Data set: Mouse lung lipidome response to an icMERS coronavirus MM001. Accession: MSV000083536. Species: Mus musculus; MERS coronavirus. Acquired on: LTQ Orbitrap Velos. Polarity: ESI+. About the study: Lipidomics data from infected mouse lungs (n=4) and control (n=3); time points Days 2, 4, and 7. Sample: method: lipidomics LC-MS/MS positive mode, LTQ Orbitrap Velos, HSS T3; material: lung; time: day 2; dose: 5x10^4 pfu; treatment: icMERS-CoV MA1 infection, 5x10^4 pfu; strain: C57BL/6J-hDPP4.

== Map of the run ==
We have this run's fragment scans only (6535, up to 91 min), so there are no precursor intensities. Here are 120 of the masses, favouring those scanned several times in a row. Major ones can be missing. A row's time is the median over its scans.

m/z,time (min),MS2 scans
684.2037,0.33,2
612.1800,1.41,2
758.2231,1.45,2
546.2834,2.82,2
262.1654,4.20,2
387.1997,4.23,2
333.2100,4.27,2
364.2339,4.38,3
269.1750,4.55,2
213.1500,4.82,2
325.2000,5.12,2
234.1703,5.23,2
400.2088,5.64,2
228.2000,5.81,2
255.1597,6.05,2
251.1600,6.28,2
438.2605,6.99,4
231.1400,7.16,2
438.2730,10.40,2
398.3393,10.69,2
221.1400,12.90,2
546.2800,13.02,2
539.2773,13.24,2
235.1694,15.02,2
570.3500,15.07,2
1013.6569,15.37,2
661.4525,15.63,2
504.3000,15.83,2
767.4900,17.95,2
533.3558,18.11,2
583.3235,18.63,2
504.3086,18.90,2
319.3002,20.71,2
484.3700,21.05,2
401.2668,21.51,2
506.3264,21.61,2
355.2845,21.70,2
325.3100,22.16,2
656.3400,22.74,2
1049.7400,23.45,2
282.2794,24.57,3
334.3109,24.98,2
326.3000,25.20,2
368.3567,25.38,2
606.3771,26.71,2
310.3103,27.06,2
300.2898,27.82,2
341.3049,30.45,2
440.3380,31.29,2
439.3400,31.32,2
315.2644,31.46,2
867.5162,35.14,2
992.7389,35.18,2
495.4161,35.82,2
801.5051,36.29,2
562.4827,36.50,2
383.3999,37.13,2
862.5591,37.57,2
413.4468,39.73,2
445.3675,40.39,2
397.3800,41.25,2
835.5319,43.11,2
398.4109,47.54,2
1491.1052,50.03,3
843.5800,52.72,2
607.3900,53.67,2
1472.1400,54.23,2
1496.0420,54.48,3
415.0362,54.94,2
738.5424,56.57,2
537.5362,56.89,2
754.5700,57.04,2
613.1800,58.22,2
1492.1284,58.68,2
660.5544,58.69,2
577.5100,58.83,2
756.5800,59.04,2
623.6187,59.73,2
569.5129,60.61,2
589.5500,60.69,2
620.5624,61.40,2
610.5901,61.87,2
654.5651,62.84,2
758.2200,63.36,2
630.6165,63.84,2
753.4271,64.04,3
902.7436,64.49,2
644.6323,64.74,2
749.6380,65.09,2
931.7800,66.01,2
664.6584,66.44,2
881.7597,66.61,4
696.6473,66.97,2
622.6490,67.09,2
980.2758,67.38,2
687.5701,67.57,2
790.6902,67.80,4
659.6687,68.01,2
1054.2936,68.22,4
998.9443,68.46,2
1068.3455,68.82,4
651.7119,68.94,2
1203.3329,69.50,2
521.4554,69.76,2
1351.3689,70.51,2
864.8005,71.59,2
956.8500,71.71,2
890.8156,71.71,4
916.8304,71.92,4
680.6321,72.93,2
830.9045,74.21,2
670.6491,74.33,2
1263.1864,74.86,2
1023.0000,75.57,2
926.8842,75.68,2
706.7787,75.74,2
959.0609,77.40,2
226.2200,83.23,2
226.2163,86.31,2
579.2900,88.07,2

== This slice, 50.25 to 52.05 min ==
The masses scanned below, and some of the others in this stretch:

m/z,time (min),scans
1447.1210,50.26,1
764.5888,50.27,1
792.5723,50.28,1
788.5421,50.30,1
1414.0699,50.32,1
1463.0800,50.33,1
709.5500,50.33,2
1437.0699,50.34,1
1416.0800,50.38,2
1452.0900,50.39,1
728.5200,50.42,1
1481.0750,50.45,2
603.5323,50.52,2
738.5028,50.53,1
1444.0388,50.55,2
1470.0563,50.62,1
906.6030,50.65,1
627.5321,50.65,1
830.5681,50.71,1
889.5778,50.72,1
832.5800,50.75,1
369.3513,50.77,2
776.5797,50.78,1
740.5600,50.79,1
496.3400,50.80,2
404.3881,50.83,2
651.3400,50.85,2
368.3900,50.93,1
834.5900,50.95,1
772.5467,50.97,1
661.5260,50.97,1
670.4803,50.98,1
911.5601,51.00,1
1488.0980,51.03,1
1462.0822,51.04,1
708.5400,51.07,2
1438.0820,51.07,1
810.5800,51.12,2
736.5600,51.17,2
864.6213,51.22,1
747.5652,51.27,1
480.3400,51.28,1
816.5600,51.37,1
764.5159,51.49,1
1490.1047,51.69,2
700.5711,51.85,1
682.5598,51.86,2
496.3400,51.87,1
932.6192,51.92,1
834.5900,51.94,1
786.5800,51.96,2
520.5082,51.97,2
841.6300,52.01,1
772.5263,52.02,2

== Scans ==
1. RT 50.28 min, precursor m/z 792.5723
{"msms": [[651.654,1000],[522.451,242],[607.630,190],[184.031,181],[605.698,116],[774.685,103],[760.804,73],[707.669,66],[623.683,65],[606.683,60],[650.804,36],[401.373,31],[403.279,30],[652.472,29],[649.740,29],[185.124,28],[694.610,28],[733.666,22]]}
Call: Best ion formula, uncertain: C42H83NO10P+. Much of the strong signal is not assigned to this ion.

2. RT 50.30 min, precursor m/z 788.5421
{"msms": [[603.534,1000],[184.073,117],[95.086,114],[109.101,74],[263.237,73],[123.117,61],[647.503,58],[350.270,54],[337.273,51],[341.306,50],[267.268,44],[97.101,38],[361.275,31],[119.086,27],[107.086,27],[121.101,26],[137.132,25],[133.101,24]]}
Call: Level 3: PS 36:2 | C42H78NO10P | [M+H]+. Only the total of carbons and double bonds is known.
Peaks:
95.086 C7H11+
109.101 C8H13+
123.117 C9H15+
263.237 C18H31O+
267.268 C18H35O+
337.273 C21H37O3+
341.306 C21H41O3+
350.270 C21H36NO3+
603.534 C39H71O4+
647.503 C36H72O7P+

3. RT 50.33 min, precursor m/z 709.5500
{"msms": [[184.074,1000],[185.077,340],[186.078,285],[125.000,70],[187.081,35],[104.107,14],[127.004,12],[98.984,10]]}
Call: Ranked ion formulas (unconfirmed): C37H78N2O8P+ 0.16.

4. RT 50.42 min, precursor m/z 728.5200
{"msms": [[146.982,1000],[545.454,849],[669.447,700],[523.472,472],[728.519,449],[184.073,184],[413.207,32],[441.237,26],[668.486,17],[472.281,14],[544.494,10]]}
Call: Likely formula C38H76NO8P ([M+Na]+, ion C38H76NNaO8P+). (p = 0.90). Likely class: Glycerophospholipids.
Peaks:
146.982 C2H5NaO4P+
669.447 C35H67NaO8P+
728.519 precursor

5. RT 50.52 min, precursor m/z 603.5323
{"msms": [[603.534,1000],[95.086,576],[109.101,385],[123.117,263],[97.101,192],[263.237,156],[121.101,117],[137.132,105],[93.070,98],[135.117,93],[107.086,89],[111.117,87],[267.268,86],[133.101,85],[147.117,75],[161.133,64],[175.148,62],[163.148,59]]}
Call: Likely formula C39H72O5 ([M+H-H2O]+, ion C39H71O4+). (p = 0.92). Likely class: Glycerolipids.
Peaks:
93.070 C7H9+
95.086 C7H11+
97.101 C7H13+
107.086 C8H11+
109.101 C8H13+
111.117 C8H15+
121.101 C9H13+
123.117 C9H15+
133.101 C10H13+
135.117 C10H15+
137.132 C10H17+
147.117 C11H15+
161.133 C12H17+
163.148 C12H19+
175.148 C13H19+
263.237 C18H31O+
267.268 C18H35O+
603.534 precursor

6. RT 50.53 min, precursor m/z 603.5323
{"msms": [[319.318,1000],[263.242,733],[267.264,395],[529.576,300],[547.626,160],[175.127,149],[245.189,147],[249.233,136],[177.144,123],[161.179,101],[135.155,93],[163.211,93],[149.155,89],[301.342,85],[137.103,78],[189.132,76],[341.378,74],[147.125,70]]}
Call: Best ion formula, uncertain: C39H71O4+.

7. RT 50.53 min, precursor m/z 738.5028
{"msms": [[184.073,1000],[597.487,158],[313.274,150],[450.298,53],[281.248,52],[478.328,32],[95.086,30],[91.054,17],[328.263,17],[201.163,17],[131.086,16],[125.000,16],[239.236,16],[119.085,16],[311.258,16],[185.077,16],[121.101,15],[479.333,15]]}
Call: Ion formula C41H73NO8P+; adduct and structure open. (p = 0.99). Likely class: Glycerophospholipids.
Peaks:
184.073 C5H15NO4P+
281.248 C18H33O2+
313.274 C19H37O3+
450.298 C22H45NO6P+
597.487 C39H65O4+

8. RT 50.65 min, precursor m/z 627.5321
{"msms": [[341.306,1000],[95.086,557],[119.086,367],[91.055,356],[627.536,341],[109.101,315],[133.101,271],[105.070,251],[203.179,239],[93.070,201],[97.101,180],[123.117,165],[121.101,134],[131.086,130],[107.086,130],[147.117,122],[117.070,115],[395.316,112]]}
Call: Likely formula C41H72O5 ([M+H-H2O]+, ion C41H71O4+). (p = 0.95). Likely class: Glycerolipids.
Peaks:
91.055 C7H7+
93.070 C7H9+
95.086 C7H11+
97.101 C7H13+
105.070 C8H9+
107.086 C8H11+
109.101 C8H13+
117.070 C9H9+
119.086 C9H11+
121.101 C9H13+
123.117 C9H15+
131.086 C10H11+
133.101 C10H13+
147.117 C11H15+
203.179 C15H23+
341.306 C21H41O3+
395.316 C24H43O4+
627.536 precursor

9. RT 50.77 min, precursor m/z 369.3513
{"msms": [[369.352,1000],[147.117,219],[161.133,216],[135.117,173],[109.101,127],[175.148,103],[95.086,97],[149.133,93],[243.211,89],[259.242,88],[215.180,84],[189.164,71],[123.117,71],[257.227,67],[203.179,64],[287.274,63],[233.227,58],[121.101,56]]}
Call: Ion formula C27H45+; adduct and structure open. May be an in-source fragment. (p = 1.00).
Peaks:
95.086 C7H11+
109.101 C8H13+
121.101 C9H13+
123.117 C9H15+
135.117 C10H15+
147.117 C11H15+
149.133 C11H17+
161.133 C12H17+
175.148 C13H19+
189.164 C14H21+
203.179 C15H23+
215.180 C16H23+
233.227 C17H29+
243.211 C18H27+
257.227 C19H29+
259.242 C19H31+
287.274 C21H35+
369.352 precursor

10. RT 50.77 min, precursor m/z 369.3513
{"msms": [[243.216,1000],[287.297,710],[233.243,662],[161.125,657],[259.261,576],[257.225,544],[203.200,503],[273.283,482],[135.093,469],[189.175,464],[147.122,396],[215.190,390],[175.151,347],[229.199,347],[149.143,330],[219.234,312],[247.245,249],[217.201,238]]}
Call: Ion formula C27H45+; adduct and structure open. A better scan would help confirm this. Much of the strong signal is not assigned to this ion.

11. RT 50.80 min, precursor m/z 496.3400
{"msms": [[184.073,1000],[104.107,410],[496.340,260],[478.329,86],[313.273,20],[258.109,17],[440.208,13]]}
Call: lysophosphatidylcholine; LPC 16:0; C24H50NO7P; [M+H]+.
Peaks:
104.107 C5H14NO+
184.073 C5H15NO4P+
478.329 C24H49NO6P+
496.340 precursor

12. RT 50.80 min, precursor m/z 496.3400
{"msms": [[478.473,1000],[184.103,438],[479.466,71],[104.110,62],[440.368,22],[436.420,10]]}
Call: Best ion formula, uncertain: C24H51NO7P+. Much of the strong signal is not assigned to this ion.

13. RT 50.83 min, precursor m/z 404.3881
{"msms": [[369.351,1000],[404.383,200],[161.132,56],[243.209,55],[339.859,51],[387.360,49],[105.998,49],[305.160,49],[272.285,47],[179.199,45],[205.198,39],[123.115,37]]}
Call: Ion formula C27H50NO+; adduct and structure open. (p = 0.99). Likely class: Steroids and steroid derivatives.
Peaks:
161.132 C12H17+
369.351 C27H45+
387.360 C27H47O+

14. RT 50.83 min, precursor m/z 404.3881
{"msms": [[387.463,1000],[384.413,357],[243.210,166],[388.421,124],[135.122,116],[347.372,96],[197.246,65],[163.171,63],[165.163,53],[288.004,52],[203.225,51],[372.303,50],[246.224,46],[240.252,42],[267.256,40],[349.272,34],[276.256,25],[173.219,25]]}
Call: Ion formula C27H50NO+; adduct and structure open. A better scan would help confirm this. Much of the strong signal is not assigned to this ion.

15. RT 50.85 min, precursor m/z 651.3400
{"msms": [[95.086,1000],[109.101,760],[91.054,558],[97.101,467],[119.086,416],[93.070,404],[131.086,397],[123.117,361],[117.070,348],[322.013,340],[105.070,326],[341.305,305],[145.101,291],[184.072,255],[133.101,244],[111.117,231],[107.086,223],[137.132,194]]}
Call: Best ion formula, uncertain: C34H51O12+. The call may need more than this one scan. (p = 0.72).
Peaks:
91.054 C7H7+
93.070 C7H9+
95.086 C7H11+
97.101 C7H13+
105.070 C8H9+
107.086 C8H11+
109.101 C8H13+
111.117 C8H15+
117.070 C9H9+
119.086 C9H11+
123.117 C9H15+
131.086 C10H11+
133.101 C10H13+
137.132 C10H17+
145.101 C11H13+
341.305 C21H41O3+

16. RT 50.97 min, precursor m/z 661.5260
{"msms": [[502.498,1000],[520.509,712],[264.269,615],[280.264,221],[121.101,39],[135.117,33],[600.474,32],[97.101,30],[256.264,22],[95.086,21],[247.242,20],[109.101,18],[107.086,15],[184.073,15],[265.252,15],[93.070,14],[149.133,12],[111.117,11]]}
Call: Probably PE-Cer 34:1;O2, C36H73N2O6P, as [M+H]+. (p = 0.83).
Peaks:
264.269 C18H34N+
280.264 C18H34NO+
502.498 C34H64NO+
520.509 C34H66NO2+

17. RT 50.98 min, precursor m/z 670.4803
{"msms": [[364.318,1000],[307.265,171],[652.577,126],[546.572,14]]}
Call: Ion formula C37H69NO7P+; adduct and structure open. (p = 0.94). Likely class: Glycerophospholipids. A better scan would help confirm this.
Peaks:
307.265 C20H35O2+
364.318 C23H42NO2+

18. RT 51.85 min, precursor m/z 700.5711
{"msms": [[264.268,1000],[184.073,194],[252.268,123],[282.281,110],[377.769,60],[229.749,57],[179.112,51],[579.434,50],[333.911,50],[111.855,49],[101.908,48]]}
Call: Fragments are those of a hexosylceramide. Mass fits HexCer 18:1;O2/16:0, C40H77NO8, as [M+H]+.
Peaks:
252.268 C17H34N+
264.268 C18H34N+
282.281 C18H36NO+

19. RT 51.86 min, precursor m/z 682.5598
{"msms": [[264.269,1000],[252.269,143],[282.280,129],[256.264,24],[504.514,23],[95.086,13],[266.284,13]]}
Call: Probably HexCer 34:1;O2, C40H77NO8, as [M+H-H2O]+. (p = 0.81).
Peaks:
252.269 C17H34N+
264.269 C18H34N+
282.280 C18H36NO+

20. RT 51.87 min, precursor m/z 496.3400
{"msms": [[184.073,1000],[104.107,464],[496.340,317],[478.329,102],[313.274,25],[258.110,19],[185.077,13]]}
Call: Level 3: LPC 16:0 | C24H50NO7P | [M+H]+. The spectrum gives chain length, not branching or attachment site.
Peaks:
104.107 C5H14NO+
184.073 C5H15NO4P+
478.329 C24H49NO6P+
496.340 precursor

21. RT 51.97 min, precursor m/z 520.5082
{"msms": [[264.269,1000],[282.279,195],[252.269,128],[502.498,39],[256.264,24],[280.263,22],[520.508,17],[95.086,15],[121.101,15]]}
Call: ceramide; Cer 18:1;O2/16:0; C34H67NO3; [M+H-H2O]+.
Peaks:
252.269 C17H34N+
264.269 C18H34N+
282.279 C18H36NO+
520.508 precursor

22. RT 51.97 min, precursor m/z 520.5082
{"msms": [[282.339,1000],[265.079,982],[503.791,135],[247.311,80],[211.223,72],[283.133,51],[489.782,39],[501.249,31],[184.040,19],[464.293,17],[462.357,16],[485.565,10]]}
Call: Ion formula C34H66NO2+; adduct and structure open. A better scan would help confirm this. Much of the strong signal is not assigned to this ion.

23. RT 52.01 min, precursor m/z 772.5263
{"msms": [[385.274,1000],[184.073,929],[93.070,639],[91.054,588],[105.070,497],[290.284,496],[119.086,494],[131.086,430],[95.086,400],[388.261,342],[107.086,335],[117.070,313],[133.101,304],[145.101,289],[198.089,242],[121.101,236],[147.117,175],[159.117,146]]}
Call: Ion formula C45H75NO7P+; adduct and structure open. (p = 0.99). Likely class: Glycerophospholipids.
Peaks:
91.054 C7H7+
93.070 C7H9+
95.086 C7H11+
105.070 C8H9+
107.086 C8H11+
117.070 C9H9+
119.086 C9H11+
121.101 C9H13+
131.086 C10H11+
133.101 C10H13+
145.101 C11H13+
147.117 C11H15+
159.117 C12H15+
184.073 C5H15NO4P+
198.089 C6H17NO4P+
290.284 C20H36N+

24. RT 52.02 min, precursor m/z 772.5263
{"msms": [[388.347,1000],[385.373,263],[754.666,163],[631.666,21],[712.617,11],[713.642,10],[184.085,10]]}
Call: A weak lead: PE 40:7, C45H76NO8P, [M+H-H2O]+. (p = 0.55)

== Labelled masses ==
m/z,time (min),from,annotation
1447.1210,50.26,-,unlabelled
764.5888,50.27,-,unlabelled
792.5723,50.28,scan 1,tentatively C42H83NO10P+ (the spectrum may be mixed)
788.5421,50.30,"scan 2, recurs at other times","PS 36:2, C42H78NO10P [M+H]+ (perhaps background, or a peak's tail)"
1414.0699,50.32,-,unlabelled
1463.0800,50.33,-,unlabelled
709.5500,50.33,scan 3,unlabelled
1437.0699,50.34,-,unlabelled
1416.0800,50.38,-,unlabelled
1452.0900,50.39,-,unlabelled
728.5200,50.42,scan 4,probably C38H76NO8P [M+Na]+
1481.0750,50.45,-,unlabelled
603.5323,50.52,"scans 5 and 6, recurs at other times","probably C39H72O5 [M+H-H2O]+ (perhaps background, or a peak's tail)"
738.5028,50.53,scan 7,C41H73NO8P+
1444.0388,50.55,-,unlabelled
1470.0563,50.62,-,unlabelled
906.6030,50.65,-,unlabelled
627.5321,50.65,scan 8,probably C41H72O5 [M+H-H2O]+
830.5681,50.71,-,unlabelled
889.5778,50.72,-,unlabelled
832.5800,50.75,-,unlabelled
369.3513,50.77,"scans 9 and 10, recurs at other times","C27H45+ (perhaps background, or a peak's tail)"
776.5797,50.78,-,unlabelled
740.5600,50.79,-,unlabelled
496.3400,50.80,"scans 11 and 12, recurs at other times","LPC 16:0, C24H50NO7P [M+H]+ (perhaps background, or a peak's tail)"
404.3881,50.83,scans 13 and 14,C27H50NO+
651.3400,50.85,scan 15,tentatively C34H51O12+
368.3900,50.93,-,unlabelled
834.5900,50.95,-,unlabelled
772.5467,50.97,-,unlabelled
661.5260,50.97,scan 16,"likely PE-Cer 34:1;O2, C36H73N2O6P [M+H]+"
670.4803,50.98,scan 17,probably C37H69NO7P+
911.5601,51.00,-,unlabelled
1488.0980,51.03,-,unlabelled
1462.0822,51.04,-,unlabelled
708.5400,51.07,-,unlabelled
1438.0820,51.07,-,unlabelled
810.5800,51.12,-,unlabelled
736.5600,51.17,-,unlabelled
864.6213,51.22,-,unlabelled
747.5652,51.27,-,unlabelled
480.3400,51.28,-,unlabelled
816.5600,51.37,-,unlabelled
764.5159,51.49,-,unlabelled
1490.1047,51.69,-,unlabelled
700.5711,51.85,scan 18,"HexCer 18:1;O2/16:0, C40H77NO8 [M+H]+"
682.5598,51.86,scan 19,"likely HexCer 34:1;O2, C40H77NO8 [M+H-H2O]+"
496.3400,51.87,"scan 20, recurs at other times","LPC 16:0, C24H50NO7P [M+H]+ (perhaps background, or a peak's tail)"
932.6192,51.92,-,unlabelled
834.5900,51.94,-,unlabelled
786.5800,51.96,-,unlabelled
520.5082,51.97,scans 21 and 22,"Cer 18:1;O2/16:0, C34H67NO3 [M+H-H2O]+"
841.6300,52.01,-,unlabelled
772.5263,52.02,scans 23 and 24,"tentatively PE 40:7, C45H76NO8P [M+H-H2O]+"